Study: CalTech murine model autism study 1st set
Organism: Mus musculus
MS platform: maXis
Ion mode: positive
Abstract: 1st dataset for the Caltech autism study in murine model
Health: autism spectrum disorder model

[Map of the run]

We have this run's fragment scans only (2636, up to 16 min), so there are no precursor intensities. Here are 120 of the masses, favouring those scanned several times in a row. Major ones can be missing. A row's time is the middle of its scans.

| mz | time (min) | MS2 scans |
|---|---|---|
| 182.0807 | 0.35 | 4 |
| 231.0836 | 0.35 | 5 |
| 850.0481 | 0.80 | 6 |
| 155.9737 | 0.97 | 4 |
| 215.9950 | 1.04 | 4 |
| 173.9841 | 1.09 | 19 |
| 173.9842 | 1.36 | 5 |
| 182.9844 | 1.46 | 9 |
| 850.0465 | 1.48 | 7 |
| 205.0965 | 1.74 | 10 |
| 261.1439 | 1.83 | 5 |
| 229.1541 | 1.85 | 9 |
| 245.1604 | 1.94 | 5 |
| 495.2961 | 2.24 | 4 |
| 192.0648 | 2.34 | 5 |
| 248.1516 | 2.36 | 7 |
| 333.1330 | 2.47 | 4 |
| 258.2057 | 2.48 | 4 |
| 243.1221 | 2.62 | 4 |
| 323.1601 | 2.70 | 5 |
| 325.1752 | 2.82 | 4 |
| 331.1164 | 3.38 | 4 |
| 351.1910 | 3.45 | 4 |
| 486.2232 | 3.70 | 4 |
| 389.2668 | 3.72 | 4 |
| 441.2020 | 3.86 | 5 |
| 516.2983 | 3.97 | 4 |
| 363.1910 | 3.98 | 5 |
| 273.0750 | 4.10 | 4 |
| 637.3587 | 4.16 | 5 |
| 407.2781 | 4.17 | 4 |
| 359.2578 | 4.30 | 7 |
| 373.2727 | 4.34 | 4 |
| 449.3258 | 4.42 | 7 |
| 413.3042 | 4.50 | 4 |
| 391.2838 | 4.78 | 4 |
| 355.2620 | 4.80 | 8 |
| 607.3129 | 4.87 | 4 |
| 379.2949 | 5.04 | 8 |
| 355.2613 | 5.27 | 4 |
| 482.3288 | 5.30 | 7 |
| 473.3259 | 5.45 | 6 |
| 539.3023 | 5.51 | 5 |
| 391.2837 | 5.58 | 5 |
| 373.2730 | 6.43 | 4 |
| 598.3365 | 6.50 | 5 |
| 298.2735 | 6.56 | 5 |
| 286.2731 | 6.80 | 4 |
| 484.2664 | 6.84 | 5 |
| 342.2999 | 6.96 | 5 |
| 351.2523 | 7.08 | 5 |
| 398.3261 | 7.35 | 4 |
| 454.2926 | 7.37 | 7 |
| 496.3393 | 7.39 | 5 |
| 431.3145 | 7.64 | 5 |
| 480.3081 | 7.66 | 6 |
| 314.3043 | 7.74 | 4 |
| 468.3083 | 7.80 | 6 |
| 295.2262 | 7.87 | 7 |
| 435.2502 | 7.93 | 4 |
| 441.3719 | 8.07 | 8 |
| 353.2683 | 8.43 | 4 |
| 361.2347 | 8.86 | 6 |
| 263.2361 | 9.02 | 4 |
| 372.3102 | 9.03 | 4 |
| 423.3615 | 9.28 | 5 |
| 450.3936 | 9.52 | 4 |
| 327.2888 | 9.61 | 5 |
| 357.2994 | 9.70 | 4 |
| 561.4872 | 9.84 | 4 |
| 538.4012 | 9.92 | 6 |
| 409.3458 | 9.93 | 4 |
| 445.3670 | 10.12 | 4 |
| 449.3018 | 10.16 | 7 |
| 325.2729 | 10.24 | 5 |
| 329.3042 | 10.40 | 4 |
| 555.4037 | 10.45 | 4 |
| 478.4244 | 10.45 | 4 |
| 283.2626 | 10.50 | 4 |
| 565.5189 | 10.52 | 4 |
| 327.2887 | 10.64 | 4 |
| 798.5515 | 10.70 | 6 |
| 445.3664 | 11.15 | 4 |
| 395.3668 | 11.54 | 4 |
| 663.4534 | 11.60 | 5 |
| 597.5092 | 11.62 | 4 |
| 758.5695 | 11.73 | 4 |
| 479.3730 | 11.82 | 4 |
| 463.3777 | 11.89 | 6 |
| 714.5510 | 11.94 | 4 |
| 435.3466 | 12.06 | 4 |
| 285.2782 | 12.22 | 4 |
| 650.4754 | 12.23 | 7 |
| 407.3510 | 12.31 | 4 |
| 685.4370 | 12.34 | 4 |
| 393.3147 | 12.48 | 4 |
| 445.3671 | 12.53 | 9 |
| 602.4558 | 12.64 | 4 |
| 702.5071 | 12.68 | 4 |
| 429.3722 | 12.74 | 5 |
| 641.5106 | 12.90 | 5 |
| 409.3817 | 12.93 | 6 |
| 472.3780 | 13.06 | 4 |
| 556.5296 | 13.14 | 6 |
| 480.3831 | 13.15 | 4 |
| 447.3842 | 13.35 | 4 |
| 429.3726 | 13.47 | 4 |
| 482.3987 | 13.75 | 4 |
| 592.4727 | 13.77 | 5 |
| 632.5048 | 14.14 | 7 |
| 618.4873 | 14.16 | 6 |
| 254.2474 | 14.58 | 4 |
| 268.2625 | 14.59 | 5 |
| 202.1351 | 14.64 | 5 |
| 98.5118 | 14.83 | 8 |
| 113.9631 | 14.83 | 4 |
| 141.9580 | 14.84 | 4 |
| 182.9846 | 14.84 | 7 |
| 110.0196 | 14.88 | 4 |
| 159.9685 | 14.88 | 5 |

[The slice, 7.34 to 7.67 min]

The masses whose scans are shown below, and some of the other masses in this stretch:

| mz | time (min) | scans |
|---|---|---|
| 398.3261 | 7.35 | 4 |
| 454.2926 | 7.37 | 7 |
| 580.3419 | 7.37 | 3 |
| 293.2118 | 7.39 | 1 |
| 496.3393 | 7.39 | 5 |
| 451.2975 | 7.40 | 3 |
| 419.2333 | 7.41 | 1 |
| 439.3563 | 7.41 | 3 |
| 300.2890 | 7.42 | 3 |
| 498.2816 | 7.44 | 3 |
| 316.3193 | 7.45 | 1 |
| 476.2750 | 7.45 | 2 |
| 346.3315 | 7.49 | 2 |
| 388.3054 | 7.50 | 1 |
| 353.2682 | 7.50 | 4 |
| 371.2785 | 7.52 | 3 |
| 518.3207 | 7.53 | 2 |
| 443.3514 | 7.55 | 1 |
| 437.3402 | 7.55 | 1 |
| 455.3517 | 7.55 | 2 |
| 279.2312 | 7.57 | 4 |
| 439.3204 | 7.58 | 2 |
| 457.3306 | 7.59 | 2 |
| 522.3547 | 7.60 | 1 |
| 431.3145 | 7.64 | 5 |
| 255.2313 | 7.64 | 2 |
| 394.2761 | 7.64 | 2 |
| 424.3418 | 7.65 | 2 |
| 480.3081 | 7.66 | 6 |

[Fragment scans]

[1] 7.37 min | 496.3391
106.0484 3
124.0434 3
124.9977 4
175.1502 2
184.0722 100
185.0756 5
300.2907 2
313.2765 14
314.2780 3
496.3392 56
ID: Composition C24H51NO7P+; not identified further. Estimated probability 0.98. Class: Glycerophospholipids. This scan alone may not settle the call.
Annotated peaks: 496.3392 = C24H51NO7P+ precursor; 313.2765 = C22H35N+•; 184.0722 = C5H15NO4P+

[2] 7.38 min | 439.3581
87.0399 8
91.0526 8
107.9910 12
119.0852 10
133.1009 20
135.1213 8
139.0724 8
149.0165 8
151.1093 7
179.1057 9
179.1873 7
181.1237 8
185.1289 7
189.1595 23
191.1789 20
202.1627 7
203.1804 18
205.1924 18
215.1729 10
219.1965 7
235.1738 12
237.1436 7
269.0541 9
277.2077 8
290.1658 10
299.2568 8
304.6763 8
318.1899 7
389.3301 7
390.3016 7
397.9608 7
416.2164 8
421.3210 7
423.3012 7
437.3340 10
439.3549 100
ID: Composition C30H47O2+; not identified further. This scan alone may not settle the call.

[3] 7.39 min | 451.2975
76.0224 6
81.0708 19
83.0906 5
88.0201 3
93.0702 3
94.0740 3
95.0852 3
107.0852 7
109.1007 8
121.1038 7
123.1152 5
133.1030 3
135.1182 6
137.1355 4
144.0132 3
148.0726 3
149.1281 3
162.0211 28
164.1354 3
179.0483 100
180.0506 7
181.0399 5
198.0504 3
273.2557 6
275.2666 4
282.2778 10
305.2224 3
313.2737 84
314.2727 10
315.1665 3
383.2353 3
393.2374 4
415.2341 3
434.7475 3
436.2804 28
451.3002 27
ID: Fragments with one fitting formula: 109.1007 C8H13+, 107.0852 C8H11+. Tentative formulas, best first: C25H43N2O3S+ 0.28.

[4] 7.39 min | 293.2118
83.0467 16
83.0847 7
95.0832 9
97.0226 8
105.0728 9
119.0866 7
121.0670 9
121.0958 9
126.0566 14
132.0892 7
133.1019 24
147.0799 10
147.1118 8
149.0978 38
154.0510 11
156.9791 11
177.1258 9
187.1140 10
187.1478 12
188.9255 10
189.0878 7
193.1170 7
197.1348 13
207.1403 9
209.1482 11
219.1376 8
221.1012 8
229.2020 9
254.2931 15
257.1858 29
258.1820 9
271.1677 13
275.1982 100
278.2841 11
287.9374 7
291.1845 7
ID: Fragments with one fitting formula: 83.0847 C6H11+.

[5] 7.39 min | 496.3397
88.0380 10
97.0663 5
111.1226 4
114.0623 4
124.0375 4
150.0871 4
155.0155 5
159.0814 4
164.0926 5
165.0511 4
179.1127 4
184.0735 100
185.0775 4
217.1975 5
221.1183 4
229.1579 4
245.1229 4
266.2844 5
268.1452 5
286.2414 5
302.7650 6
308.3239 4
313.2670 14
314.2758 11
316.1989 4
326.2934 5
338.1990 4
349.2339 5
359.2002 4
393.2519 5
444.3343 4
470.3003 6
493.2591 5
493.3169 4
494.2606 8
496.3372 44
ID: Composition C24H51NO7P+; not identified further. Estimated probability 0.99. Class: Glycerophospholipids.
Annotated peaks: 496.3372 = C24H51NO7P+ precursor; 266.2844 = C18H36N+; 184.0735 = C5H15NO4P+

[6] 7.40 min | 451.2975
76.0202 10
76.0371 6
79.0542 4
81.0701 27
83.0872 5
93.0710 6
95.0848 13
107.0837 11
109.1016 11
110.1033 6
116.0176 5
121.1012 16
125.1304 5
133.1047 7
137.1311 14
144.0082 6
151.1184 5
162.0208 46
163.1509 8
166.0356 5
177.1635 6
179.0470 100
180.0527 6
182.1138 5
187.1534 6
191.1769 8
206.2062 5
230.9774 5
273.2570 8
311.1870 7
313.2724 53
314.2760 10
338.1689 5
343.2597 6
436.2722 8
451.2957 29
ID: Fragments with one fitting formula: 121.1012 C9H13+, 109.1016 C8H13+, 95.0848 C7H11+, 81.0701 C6H9+.

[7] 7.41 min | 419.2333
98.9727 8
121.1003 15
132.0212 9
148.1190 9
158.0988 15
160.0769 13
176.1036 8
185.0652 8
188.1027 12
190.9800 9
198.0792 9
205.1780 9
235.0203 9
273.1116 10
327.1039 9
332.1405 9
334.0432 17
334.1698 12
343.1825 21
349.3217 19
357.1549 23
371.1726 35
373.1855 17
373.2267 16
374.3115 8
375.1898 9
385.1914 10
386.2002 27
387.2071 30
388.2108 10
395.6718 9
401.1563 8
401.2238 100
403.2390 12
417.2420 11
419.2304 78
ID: Precursor loses CH4O to 387.2071, CH2O2 to 373.2267. Fragments with one fitting formula: 121.1003 C9H13+.

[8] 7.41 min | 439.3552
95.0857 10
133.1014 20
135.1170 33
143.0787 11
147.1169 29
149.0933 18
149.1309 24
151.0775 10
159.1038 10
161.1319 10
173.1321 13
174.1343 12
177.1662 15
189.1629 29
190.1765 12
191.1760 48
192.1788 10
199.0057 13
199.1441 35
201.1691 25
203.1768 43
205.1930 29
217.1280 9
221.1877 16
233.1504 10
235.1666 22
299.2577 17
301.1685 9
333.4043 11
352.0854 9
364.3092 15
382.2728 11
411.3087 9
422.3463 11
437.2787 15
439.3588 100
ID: Fragments with one fitting formula: 174.1343 C6H16N5O+, 173.1321 C13H17+, 161.1319 C12H17+, 147.1169 C11H15+, 135.1170 C10H15+, 133.1014 C10H13+, 95.0857 C7H11+.

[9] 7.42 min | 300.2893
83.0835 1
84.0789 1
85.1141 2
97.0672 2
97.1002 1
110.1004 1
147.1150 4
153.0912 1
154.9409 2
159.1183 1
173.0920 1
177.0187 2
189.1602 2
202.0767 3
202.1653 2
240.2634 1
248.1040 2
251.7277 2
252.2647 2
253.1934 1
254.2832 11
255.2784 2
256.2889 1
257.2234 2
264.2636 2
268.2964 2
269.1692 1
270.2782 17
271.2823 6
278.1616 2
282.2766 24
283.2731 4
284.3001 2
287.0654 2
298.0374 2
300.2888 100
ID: C18H38NO2+; most likely C18H37NO2 as [M+H]+. No structure assigned.

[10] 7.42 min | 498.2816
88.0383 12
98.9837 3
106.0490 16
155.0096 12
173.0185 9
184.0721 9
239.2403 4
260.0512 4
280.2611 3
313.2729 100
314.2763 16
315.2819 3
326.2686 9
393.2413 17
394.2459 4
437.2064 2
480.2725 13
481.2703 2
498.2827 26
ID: Probably LPS 16:0, C22H44NO9P, as [M+H]+. Estimated probability 0.74.
Annotated peaks: 498.2827 = C22H45NO9P+ precursor; 480.2725 = C22H43NO8P+ (H2O lost); 326.2686 = C19H36NO3+; 313.2729 = C19H37O3+; 184.0721 = C5H15NO4P+; 155.0096 = C3H8O5P+; 106.0490 = C3H8NO3+; 88.0383 = C3H6NO2+

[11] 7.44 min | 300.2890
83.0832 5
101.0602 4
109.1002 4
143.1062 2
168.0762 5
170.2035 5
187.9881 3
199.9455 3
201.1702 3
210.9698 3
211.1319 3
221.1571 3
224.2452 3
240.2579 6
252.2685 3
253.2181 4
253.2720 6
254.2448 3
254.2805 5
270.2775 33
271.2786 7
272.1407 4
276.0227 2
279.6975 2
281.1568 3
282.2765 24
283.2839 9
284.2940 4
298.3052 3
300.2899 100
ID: C18H38NO2+; most likely C18H37NO2 as [M+H]+. No structure assigned.

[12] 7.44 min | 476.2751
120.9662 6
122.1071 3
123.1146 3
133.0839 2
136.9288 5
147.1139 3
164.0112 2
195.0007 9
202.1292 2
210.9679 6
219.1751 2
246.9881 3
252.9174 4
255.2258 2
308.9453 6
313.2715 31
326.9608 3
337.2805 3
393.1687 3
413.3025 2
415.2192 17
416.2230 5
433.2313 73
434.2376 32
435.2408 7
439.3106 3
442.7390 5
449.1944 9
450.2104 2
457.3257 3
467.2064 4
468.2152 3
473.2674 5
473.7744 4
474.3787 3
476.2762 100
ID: Tentative formulas, best first: C21H44NNaO7P+ 0.16. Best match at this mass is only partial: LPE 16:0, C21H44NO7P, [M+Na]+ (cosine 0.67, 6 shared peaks).

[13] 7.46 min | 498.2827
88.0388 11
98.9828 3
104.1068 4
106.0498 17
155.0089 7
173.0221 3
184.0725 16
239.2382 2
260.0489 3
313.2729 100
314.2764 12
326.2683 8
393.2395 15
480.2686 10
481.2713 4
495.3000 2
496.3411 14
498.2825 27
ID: A weak lead: LPS 16:0, C22H44NO9P, [M+H]+. Estimated probability 0.65.
Annotated peaks: 498.2825 = C22H45NO9P+ precursor; 480.2686 = C22H43NO8P+ (H2O lost); 393.2395 = C19H38O6P+; 326.2683 = C19H36NO3+; 313.2729 = C19H37O3+; 184.0725 = C5H15NO4P+; 106.0498 = C3H8NO3+; 104.1068 = C5H14NO+; 88.0388 = C3H6NO2+

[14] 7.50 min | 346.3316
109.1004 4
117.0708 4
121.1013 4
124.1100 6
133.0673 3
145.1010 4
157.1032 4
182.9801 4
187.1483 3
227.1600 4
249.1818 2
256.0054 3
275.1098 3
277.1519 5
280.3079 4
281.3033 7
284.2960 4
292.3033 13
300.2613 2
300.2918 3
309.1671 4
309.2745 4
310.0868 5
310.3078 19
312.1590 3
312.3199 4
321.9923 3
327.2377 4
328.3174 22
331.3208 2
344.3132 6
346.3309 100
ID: Best ion formula, uncertain: C20H44NO3+.

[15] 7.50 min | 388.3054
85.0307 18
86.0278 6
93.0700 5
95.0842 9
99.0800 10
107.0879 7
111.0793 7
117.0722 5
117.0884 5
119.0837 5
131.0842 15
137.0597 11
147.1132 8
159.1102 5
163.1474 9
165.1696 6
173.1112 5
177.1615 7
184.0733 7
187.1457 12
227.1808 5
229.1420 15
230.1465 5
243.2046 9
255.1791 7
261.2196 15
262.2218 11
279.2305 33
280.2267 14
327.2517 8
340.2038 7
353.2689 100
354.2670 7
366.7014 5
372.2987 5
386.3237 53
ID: Best ion formula, uncertain: C21H42NO5+. Estimated probability 0.83.
Annotated peaks: 353.2689 = C21H37O4+ (H2O + NH3 lost); 327.2517 = C19H35O4+ (C2H7NO lost); 279.2305 = C18H31O2+; 261.2196 = C18H29O+; 229.1420 = C12H21O4+; 163.1474 = C12H19+; 137.0597 = C8H9O2+; 131.0842 = C10H11+; 111.0793 = C7H11O+; 99.0800 = C6H11O+; 93.0700 = C7H9+

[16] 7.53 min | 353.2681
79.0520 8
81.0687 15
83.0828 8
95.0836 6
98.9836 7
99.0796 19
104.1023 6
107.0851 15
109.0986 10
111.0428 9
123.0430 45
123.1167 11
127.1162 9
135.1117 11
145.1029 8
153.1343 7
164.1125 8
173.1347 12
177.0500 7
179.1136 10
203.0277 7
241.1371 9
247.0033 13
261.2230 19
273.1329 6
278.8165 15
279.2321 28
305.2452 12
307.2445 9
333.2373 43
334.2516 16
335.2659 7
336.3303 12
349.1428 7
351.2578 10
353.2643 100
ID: Fragments with one fitting formula: 135.1117 C5H15N2O2+, 123.1167 C9H15+, 107.0851 C8H11+.

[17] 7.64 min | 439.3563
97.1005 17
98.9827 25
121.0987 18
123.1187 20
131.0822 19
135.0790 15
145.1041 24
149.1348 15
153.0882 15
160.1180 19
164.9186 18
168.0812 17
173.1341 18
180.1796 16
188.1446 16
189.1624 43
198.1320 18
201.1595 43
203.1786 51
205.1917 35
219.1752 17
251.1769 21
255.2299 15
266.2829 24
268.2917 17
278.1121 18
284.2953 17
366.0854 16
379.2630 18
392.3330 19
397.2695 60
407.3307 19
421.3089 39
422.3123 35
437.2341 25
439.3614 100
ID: Precursor loses CH4O to 407.3307. Fragments with one fitting formula: 97.1005 C7H13+.

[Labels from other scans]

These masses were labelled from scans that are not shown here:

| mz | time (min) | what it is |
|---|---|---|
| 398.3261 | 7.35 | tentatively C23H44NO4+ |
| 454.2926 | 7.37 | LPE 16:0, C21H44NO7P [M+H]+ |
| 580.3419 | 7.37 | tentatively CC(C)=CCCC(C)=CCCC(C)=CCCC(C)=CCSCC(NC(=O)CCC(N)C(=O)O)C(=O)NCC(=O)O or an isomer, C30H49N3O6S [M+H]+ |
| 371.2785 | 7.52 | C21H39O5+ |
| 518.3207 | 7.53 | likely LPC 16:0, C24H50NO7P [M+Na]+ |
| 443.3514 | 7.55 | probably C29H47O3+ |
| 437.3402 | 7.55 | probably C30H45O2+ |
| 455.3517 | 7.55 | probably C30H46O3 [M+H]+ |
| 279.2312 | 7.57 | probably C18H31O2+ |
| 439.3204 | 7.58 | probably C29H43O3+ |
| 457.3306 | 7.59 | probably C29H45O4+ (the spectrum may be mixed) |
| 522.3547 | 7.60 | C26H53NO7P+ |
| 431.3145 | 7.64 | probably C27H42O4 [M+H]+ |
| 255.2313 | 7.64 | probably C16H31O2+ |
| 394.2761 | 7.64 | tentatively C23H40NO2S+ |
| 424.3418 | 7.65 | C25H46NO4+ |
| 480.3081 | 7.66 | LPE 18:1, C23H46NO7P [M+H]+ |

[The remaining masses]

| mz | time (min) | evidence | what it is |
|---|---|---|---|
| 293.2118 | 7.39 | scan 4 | not assigned |
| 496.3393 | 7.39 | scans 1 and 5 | probably C24H51NO7P+ |
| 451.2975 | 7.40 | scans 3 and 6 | not assigned |
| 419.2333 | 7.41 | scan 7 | not assigned |
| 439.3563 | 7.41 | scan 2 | probably C30H47O2+ |
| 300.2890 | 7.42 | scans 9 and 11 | probably C18H37NO2 [M+H]+ |
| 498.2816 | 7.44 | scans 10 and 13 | likely LPS 16:0, C22H44NO9P [M+H]+ |
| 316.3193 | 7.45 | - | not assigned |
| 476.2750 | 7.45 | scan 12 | not assigned |
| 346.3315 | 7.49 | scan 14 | tentatively C20H44NO3+ |
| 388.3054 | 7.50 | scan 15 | tentatively C21H42NO5+ |
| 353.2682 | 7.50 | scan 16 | not assigned |